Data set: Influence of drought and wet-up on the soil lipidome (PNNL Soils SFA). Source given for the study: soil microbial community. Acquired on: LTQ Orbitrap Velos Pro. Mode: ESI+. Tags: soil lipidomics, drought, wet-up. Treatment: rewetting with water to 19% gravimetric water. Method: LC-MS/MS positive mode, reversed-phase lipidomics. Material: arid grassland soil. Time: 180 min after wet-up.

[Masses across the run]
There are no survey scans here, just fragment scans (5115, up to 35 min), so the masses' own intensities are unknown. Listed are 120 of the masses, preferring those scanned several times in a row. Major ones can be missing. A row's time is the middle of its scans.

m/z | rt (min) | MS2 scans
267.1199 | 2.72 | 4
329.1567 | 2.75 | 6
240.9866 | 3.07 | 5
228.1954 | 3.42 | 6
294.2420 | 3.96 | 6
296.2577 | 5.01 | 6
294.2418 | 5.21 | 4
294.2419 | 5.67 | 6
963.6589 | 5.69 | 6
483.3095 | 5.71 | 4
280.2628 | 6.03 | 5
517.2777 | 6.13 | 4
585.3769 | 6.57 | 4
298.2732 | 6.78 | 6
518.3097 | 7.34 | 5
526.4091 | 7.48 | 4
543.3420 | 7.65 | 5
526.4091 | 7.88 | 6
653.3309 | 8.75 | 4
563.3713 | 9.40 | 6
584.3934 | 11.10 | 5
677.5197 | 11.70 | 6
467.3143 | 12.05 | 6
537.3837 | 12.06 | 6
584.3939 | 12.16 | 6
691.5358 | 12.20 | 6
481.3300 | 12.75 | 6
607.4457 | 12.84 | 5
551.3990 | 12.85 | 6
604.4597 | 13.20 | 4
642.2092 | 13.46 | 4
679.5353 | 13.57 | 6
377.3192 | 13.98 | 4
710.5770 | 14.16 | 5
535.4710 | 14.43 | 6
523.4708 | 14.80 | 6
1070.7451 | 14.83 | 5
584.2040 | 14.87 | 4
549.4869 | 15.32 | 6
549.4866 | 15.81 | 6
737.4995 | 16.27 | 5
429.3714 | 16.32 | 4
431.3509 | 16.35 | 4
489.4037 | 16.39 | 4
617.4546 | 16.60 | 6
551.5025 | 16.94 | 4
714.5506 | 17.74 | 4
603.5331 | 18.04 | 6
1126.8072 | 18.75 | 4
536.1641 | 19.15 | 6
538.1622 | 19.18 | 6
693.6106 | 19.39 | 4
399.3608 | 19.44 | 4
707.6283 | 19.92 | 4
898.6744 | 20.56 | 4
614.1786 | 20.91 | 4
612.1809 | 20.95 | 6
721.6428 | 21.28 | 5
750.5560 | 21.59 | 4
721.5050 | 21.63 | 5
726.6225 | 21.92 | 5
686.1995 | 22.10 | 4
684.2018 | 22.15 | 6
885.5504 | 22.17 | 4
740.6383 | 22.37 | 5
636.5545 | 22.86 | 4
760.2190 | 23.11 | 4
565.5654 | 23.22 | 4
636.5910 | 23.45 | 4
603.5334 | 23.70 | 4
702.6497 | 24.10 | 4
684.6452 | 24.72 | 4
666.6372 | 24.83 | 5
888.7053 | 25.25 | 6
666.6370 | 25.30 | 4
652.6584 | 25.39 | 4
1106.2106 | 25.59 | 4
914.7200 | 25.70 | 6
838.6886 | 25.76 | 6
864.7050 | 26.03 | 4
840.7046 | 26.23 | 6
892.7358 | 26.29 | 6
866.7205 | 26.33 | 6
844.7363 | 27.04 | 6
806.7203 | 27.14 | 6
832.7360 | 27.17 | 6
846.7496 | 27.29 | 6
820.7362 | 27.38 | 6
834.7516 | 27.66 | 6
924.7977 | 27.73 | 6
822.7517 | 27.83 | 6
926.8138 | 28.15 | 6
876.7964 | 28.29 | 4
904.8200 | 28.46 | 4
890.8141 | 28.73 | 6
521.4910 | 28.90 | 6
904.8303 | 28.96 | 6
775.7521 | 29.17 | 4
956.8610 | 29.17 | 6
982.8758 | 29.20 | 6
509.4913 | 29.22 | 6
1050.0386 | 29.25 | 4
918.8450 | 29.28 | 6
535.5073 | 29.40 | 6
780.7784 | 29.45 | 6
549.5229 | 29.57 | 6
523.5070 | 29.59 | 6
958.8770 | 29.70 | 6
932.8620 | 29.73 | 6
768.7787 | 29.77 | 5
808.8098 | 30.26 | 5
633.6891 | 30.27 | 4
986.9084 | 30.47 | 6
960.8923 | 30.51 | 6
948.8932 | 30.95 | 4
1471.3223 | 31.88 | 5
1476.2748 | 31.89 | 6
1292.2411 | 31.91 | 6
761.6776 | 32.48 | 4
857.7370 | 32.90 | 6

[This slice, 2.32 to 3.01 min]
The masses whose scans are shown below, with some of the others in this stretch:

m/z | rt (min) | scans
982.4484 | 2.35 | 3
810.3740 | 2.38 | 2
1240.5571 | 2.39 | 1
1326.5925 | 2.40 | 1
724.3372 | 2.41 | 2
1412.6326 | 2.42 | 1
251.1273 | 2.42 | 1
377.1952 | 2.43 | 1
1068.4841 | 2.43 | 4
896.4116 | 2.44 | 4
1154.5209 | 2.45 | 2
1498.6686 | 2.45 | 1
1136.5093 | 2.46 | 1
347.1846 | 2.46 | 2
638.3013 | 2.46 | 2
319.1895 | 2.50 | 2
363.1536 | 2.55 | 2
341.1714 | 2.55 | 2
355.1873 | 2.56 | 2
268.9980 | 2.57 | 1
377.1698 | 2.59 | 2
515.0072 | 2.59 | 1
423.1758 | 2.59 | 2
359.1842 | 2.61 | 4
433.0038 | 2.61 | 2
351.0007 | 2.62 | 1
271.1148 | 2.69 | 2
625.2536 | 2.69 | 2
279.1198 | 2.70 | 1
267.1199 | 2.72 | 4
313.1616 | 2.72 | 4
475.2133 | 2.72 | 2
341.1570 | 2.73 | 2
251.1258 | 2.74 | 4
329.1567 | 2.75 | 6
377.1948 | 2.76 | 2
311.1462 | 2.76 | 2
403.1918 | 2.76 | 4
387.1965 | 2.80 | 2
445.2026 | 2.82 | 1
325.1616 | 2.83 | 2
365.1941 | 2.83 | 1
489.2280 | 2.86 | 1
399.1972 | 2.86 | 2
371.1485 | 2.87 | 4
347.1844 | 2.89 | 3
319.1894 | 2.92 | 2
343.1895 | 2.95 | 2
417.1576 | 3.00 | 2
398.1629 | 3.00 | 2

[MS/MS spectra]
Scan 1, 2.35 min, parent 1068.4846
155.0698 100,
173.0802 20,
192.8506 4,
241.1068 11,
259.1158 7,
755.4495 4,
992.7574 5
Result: Ion C48H78NO25+, likely [M+NH4]+ of C48H74O25; structure open. A better scan would help confirm this. (p = 0.82).
Peaks:
  259.1158: C12H19O6+
  241.1068: C12H17O5+
  173.0802: C8H13O4+
  155.0698: C8H11O3+
Possible structures for C48H74O25 [M+NH4]+ (probability):
  CC(O)CC(=O)OC(C)CC(=O)OC(C)CC(=O)OC(C)CC(=O)OC(C)CC(=O)OC(C)CC(=O)OC(C)CC(=O)OC(C)CC(=O)OC(C)CC(=O)OC(C)CC(=O)OC(C)CC(=O)OC(C)CC(=O)O (in silico) 0.17
  not listed 0.83

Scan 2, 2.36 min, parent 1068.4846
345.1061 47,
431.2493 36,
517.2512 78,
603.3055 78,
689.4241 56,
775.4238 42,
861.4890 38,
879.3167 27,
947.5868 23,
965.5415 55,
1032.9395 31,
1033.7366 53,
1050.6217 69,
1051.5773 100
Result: Best ion formula, uncertain: C48H78NO25+. A better scan would help confirm this.

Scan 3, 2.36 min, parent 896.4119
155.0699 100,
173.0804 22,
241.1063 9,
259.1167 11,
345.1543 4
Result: Likely CC(O)CC(=O)OC(C)CC(=O)OC(C)CC(=O)OC(C)CC(=O)OC(C)CC(=O)OC(C)CC(=O)OC(C)CC(=O)OC(C)CC(=O)OC(C)CC(=O)OC(C)CC(=O)O (C40H62O21, [M+NH4]+). (p = 0.72).
Peaks:
  345.1543: C16H25O8+
  259.1167: C12H19O6+
  241.1063: C12H17O5+
  173.0804: C8H13O4+
  155.0699: C8H11O3+
Possible structures for C40H62O21 [M+NH4]+ (probability):
  CC(O)CC(=O)OC(C)CC(=O)OC(C)CC(=O)OC(C)CC(=O)OC(C)CC(=O)OC(C)CC(=O)OC(C)CC(=O)OC(C)CC(=O)OC(C)CC(=O)OC(C)CC(=O)O 0.72
  not listed 0.28

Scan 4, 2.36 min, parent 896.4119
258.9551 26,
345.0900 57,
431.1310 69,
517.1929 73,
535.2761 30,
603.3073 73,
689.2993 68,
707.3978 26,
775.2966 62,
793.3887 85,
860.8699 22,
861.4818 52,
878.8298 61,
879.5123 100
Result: Best ion formula, uncertain: C40H66NO21+. A better scan would help confirm this.

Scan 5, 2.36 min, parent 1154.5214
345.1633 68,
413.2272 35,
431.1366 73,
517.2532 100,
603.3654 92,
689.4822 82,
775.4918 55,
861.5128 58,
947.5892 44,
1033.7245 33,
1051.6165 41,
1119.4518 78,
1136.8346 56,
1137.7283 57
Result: Best ion formula, uncertain: C52H84NO27+. A better scan would help confirm this.

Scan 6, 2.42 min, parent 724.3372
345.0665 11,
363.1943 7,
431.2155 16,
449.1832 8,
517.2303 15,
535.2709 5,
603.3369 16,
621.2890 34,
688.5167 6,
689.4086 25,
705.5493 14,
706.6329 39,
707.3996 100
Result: Ion formula C32H54NO17+; adduct and structure open. A better scan would help confirm this. Much of the strong signal is not assigned to this ion.

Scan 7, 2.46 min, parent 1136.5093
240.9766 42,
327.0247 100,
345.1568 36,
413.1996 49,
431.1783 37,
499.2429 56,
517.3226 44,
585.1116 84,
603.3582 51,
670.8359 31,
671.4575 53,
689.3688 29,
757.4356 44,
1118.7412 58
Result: Best ion formula, uncertain: C52H82NO26+. Another ion of the same compound would help confirm this.

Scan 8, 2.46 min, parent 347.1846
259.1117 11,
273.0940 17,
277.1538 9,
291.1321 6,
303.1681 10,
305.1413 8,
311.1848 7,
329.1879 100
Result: Ion formula C20H27O5+; adduct and structure open. A better scan would help confirm this. Much of the strong signal is not assigned to this ion.

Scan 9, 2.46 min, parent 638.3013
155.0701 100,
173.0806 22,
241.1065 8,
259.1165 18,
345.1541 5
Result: Likely CC(O)CC(=O)OC(C)CC(=O)OC(C)CC(=O)OC(C)CC(=O)OC(C)CC(=O)OC(C)CC(=O)OC(C)CC(=O)O (C28H44O15, [M+NH4]+). (p = 0.72).
Peaks:
  345.1541: C16H25O8+
  259.1165: C12H19O6+
  241.1065: C12H17O5+
  173.0806: C8H13O4+
  155.0701: C8H11O3+
Possible structures for C28H44O15 [M+NH4]+ (probability):
  CC(O)CC(=O)OC(C)CC(=O)OC(C)CC(=O)OC(C)CC(=O)OC(C)CC(=O)OC(C)CC(=O)OC(C)CC(=O)O 0.72
  not listed 0.28

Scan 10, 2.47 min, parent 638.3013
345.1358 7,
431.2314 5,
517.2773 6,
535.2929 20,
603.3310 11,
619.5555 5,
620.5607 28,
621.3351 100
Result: Ion formula C28H48NO15+; adduct and structure open. A better scan would help confirm this. Much of the strong signal is not assigned to this ion.

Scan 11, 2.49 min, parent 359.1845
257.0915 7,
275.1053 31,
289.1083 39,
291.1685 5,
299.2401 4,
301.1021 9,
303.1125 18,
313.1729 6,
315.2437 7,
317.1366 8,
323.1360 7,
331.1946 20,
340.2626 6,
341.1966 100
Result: Ion formula C21H27O5+; adduct and structure open. A better scan would help confirm this. Much of the strong signal is not assigned to this ion.

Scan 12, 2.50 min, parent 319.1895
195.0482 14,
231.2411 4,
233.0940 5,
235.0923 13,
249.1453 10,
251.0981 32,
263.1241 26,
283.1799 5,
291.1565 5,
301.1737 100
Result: Ion formula C19H27O4+; adduct and structure open. A better scan would help confirm this. Much of the strong signal is not assigned to this ion.

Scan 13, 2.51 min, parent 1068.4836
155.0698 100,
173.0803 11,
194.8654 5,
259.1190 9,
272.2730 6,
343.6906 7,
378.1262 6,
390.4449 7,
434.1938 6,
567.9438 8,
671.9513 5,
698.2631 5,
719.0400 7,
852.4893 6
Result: Ion C48H78NO25+, likely [M+NH4]+ of C48H74O25; structure open. Another ion of the same compound would help confirm this. (p = 0.80).
Peaks:
  698.2631: C32H44NO16+
  434.1938: C26H28NO5+
  378.1262: C29H16N+
  173.0803: C8H13O4+
  155.0698: C8H11O3+

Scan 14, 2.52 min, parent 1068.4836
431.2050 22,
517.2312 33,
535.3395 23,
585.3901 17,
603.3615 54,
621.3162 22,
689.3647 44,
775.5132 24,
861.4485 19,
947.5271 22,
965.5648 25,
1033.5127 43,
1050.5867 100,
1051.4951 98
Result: Best ion formula, uncertain: C48H78NO25+. A better scan would help confirm this.

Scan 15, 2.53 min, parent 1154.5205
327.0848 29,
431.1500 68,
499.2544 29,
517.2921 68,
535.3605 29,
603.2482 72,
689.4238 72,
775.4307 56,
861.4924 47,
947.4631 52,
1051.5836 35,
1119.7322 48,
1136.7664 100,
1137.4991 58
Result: Best ion formula, uncertain: C52H84NO27+. A better scan would help confirm this.

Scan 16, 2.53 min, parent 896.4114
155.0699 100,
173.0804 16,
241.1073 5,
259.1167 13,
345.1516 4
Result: Likely CC(O)CC(=O)OC(C)CC(=O)OC(C)CC(=O)OC(C)CC(=O)OC(C)CC(=O)OC(C)CC(=O)OC(C)CC(=O)OC(C)CC(=O)OC(C)CC(=O)OC(C)CC(=O)O (C40H62O21, [M+NH4]+). (p = 0.70).
Peaks:
  259.1167: C12H19O6+
  241.1073: C12H17O5+
  173.0804: C8H13O4+
  155.0699: C8H11O3+
Possible structures for C40H62O21 [M+NH4]+ (probability):
  CC(O)CC(=O)OC(C)CC(=O)OC(C)CC(=O)OC(C)CC(=O)OC(C)CC(=O)OC(C)CC(=O)OC(C)CC(=O)OC(C)CC(=O)OC(C)CC(=O)OC(C)CC(=O)O 0.70
  not listed 0.30

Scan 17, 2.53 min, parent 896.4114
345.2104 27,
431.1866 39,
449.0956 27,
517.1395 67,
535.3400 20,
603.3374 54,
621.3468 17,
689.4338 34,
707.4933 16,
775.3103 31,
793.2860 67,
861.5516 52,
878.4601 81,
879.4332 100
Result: Best ion formula, uncertain: C40H66NO21+. A better scan would help confirm this.

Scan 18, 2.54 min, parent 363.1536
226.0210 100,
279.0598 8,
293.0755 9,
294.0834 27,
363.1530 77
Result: Tentative formulas, best first: C18H23N2O6+, score 0.87. The first would be C18H22N2O6 as [M+H]+. Under C18H23N2O6+: assigned product ions: 293.0755 C13H13N2O6+, 279.0598 C12H11N2O6+. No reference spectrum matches.

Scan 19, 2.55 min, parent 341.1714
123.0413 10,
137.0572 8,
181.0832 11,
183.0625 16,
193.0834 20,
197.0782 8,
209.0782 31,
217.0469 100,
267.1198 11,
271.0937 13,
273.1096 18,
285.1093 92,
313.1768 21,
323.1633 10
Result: Ion C19H26NaO4+, likely [M+Na]+ of C19H26O4; structure open. Another ion of the same compound would help confirm this. (p = 0.85).
Peaks:
  313.1768: C18H26NaO3+ (CO lost)
  285.1093: C15H18NaO4+ (C4H8 lost)
  273.1096: C14H18NaO4+ (C5H8 lost)
  271.0937: C14H16NaO4+ (C5H10 lost)
  217.0469: C10H10NaO4+ (C9H16 lost)
  209.0782: C9H14NaO4+ (C10H12 lost)
  197.0782: C8H14NaO4+ (C11H12 lost)
  193.0834: C9H14NaO3+ (C10H12O lost)
  183.0625: C7H12NaO4+ (C12H14 lost)
  181.0832: C8H14NaO3+ (C11H12O lost)
  137.0572: C6H10NaO2+
  123.0413: C5H8NaO2+

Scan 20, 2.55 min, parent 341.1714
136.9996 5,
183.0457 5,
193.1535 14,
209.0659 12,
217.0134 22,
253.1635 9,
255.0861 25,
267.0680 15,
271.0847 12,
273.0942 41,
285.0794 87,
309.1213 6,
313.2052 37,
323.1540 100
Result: Ion formula C19H26NaO4+; adduct and structure open. Another ion of the same compound would help confirm this. Much of the strong signal is not assigned to this ion.

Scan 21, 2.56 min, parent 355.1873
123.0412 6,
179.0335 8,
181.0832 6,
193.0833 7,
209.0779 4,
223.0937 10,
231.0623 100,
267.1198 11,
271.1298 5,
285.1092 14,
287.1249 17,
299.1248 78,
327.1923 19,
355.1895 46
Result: Best ion formula, uncertain: C20H28NaO4+. (p = 0.70).
Peaks:
  355.1895: precursor
  327.1923: C19H28NaO3+ (CO lost)
  299.1248: C16H20NaO4+ (C4H8 lost)
  287.1249: C15H20NaO4+ (C5H8 lost)
  285.1092: C15H18NaO4+ (C5H10 lost)
  271.1298: C15H20NaO3+ (C5H8O lost)
  231.0623: C11H12NaO4+ (C9H16 lost)
  223.0937: C10H16NaO4+ (C10H12 lost)
  209.0779: C9H14NaO4+ (C11H14 lost)
  193.0833: C9H14NaO3+ (C11H14O lost)
  181.0832: C8H14NaO3+ (C12H14O lost)
  179.0335: C9H7O4+ (C11H21Na lost)
  123.0412: C5H8NaO2+
Possible structures for C20H28O4 [M+Na]+ (probability):
  CCC(C)C(=O)C1=C(O)C(=O)C(CC=C(C)C)(CC=C(C)C)C1=O 0.11
  CC(C)=CCC1(CC=C(C)C)C(=O)C=C(O)C(C(=O)C(C)C)=C1O 0.06
  not listed 0.83

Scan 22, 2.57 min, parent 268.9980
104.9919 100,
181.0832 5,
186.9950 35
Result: Reads as salt cluster ion (C6H9O6Na4+). A better scan would help confirm this. (p = 0.95)

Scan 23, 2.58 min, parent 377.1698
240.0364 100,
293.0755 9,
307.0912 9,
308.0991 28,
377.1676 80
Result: Tentative formulas, best first: C19H25N2O6+, score 0.86. The first would be C19H24N2O6 as [M+H]+. Under C19H25N2O6+: fragment formulas: 307.0912 C14H15N2O6+, 293.0755 C13H13N2O6+. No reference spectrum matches.

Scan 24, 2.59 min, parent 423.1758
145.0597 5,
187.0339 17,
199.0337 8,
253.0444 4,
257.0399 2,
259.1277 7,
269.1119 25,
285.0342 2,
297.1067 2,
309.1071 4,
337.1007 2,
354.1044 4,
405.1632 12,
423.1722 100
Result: Small ions: 145.0597 C5H9N2O3+. Tentative formulas, best first: C20H27N2O8+, score 0.44. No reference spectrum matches.

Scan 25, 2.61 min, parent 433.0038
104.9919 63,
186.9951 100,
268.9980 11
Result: Reads as salt cluster ion (C10H15O10Na6+). (p = 0.87)

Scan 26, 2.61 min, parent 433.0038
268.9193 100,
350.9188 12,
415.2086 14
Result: Reads as salt cluster ion (C10H15O10Na6+). A better scan would help confirm this. (p = 0.85)

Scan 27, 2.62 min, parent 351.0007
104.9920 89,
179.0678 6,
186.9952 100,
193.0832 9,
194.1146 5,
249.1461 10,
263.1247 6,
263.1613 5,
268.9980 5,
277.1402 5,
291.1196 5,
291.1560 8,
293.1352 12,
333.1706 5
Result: Reads as salt cluster ion (C8H12O8Na5+). (p = 0.66)

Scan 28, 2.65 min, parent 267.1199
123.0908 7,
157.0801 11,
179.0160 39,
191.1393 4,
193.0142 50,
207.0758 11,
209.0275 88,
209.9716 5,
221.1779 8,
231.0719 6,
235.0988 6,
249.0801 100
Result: Best ion formula, uncertain: C12H20NaO5+. A better scan would help confirm this. Much of the strong signal is not assigned to this ion.

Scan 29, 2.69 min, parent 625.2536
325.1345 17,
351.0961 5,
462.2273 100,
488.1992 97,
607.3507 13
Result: Ion formula C36H37N2O8+; adduct and structure open. A better scan would help confirm this.

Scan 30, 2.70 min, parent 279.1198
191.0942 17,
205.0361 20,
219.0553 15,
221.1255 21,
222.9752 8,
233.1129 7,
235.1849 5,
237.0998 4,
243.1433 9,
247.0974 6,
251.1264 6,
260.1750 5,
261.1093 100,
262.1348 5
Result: Best ion formula, uncertain: C13H20NaO5+. A better scan would help confirm this. (p = 0.73).
Peaks:
  261.1093: C13H18NaO4+ (H2O lost)

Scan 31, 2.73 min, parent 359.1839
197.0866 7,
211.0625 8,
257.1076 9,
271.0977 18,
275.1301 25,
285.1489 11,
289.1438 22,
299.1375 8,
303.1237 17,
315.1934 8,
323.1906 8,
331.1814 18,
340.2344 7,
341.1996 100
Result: Best ion formula, uncertain: C21H27O5+. Much of the strong signal is not assigned to this ion.

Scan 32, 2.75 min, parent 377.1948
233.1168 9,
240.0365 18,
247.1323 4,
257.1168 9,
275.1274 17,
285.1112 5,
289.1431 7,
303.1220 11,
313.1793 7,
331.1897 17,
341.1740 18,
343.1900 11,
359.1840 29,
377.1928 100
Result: Ion C21H29O6+, likely [M+H]+ of C21H28O6; structure open. (p = 0.78).
Peaks:
  377.1928: precursor
  359.1840: C21H27O5+ (H2O lost)
  341.1740: C21H25O4+ (2 H2O lost)
  331.1897: C20H27O4+ (CH2O2 lost)
  313.1793: C20H25O3+ (CH2O2 + H2O lost)
  303.1220: C17H19O5+ (C4H10O lost)
  289.1431: C17H21O4+ (C4H8O2 lost)
  275.1274: C16H19O4+ (C5H10O2 lost)
  257.1168: C16H17O3+ (C5H12O3 lost)
  247.1323: C15H19O3+ (C6H10O3 lost)
  233.1168: C14H17O3+ (C7H12O3 lost)

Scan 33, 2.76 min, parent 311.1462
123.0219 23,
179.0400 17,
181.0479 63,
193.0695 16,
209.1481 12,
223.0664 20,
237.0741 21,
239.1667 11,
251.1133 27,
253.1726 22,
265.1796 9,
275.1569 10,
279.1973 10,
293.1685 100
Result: Best ion formula, uncertain: C14H24NaO6+. A better scan would help confirm this. Much of the strong signal is not assigned to this ion.

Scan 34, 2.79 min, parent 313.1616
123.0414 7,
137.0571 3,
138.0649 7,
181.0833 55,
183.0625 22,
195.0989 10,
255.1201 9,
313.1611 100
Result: Ion C14H26NaO6+, likely [M+Na]+ of C14H26O6; structure open. (p = 0.88).
Peaks:
  313.1611: precursor
  255.1201: C11H20NaO5+ (C3H6O lost)
  195.0989: C9H16NaO3+ (C5H10O3 lost)
  183.0625: C7H12NaO4+ (C7H14O2 lost)
  181.0833: C8H14NaO3+ (C6H12O3 lost)
  137.0571: C6H10NaO2+ (C8H16O4 lost)
  123.0414: C5H8NaO2+ (C9H18O4 lost)

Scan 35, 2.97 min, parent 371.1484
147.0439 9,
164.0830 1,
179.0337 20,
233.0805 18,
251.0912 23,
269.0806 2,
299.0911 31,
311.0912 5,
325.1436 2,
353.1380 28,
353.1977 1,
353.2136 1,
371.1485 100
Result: Ion C21H23O6+, likely [M+H]+ of C21H22O6; structure open. (p = 0.98).
Peaks:
  371.1485: precursor
  353.1380: C21H21O5+ (H2O lost)
  325.1436: C20H21O4+ (CH2O2 lost)
  311.0912: C18H15O5+ (C3H8O lost)
  299.0911: C17H15O5+ (C4H8O lost)
  269.0806: C16H13O4+ (C5H10O2 lost)
  251.0912: C13H15O5+ (C8H8O lost)
  233.0805: C13H13O4+ (C8H10O2 lost)
  179.0337: C9H7O4+ (C12H16O2 lost)
  147.0439: C9H7O2+

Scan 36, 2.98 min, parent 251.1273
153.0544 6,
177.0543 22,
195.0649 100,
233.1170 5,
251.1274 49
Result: Ion formula C14H19O4+; adduct and structure open. (p = 1.00).
Peaks:
  251.1274: precursor
  233.1170: C14H17O3+ (H2O lost)
  195.0649: C10H11O4+ (C4H8 lost)
  177.0543: C10H9O3+ (C4H10O lost)
  153.0544: C8H9O3+ (C6H10O lost)

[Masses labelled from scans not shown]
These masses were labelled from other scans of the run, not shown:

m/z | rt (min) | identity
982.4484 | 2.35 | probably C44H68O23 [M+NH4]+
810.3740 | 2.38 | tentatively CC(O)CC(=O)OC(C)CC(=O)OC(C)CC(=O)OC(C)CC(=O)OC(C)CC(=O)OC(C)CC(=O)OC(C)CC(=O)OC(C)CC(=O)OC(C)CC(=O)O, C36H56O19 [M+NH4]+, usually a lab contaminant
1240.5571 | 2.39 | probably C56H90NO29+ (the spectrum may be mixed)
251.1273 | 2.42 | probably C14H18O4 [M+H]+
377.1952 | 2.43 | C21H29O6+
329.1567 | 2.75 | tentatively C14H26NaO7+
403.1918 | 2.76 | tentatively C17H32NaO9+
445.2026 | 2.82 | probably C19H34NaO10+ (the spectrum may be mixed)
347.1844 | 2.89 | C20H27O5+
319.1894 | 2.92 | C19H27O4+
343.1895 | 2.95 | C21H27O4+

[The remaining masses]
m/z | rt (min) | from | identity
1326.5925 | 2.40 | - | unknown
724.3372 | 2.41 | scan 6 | probably C32H54NO17+ (the spectrum may be mixed)
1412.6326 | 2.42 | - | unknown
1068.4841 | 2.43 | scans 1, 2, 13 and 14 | probably C48H74O25 [M+NH4]+
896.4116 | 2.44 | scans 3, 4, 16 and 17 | likely CC(O)CC(=O)OC(C)CC(=O)OC(C)CC(=O)OC(C)CC(=O)OC(C)CC(=O)OC(C)CC(=O)OC(C)CC(=O)OC(C)CC(=O)OC(C)CC(=O)OC(C)CC(=O)O, C40H62O21 [M+NH4]+
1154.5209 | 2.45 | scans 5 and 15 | tentatively C52H84NO27+
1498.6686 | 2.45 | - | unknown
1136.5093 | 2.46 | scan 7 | tentatively C52H82NO26+
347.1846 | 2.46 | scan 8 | probably C20H27O5+ (the spectrum may be mixed)
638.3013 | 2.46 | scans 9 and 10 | likely CC(O)CC(=O)OC(C)CC(=O)OC(C)CC(=O)OC(C)CC(=O)OC(C)CC(=O)OC(C)CC(=O)OC(C)CC(=O)O, C28H44O15 [M+NH4]+, usually a lab contaminant
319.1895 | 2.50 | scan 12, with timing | probably [M+H]+ of the molecule that gives 341.1714 (C19H26O4)
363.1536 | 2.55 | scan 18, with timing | probably [M+2Na-H]+ of the molecule that gives 341.1714 (C19H26O4)
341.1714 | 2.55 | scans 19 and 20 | probably C19H26O4 [M+Na]+
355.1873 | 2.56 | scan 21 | tentatively C20H28NaO4+
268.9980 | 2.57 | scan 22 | probably a salt cluster ion
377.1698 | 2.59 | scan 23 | unknown
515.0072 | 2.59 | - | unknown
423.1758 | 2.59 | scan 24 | unknown
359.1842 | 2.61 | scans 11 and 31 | probably C21H27O5+ (the spectrum may be mixed)
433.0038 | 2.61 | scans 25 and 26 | probably a salt cluster ion
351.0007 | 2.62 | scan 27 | probably a salt cluster ion
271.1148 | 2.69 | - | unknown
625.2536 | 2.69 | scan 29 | probably C36H37N2O8+
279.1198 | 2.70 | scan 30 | tentatively C13H20NaO5+
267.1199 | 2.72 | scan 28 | tentatively C12H20NaO5+ (the spectrum may be mixed)
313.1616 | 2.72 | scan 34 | probably C14H26O6 [M+Na]+
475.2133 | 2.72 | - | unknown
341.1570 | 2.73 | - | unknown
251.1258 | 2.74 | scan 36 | C14H19O4+
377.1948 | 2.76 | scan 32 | probably C21H28O6 [M+H]+
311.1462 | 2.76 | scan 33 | tentatively C14H24NaO6+ (the spectrum may be mixed)
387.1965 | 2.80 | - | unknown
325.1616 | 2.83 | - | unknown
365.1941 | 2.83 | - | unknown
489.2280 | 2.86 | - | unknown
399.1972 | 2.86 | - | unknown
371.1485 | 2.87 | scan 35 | probably C21H22O6 [M+H]+
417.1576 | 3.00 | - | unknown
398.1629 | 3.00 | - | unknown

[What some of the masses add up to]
- At 2.55 min, 3 masses probably come from one molecule, C19H26O4: 341.1714 [M+Na]+, 319.1895 [M+H]+ and 363.1536 [M+2Na-H]+.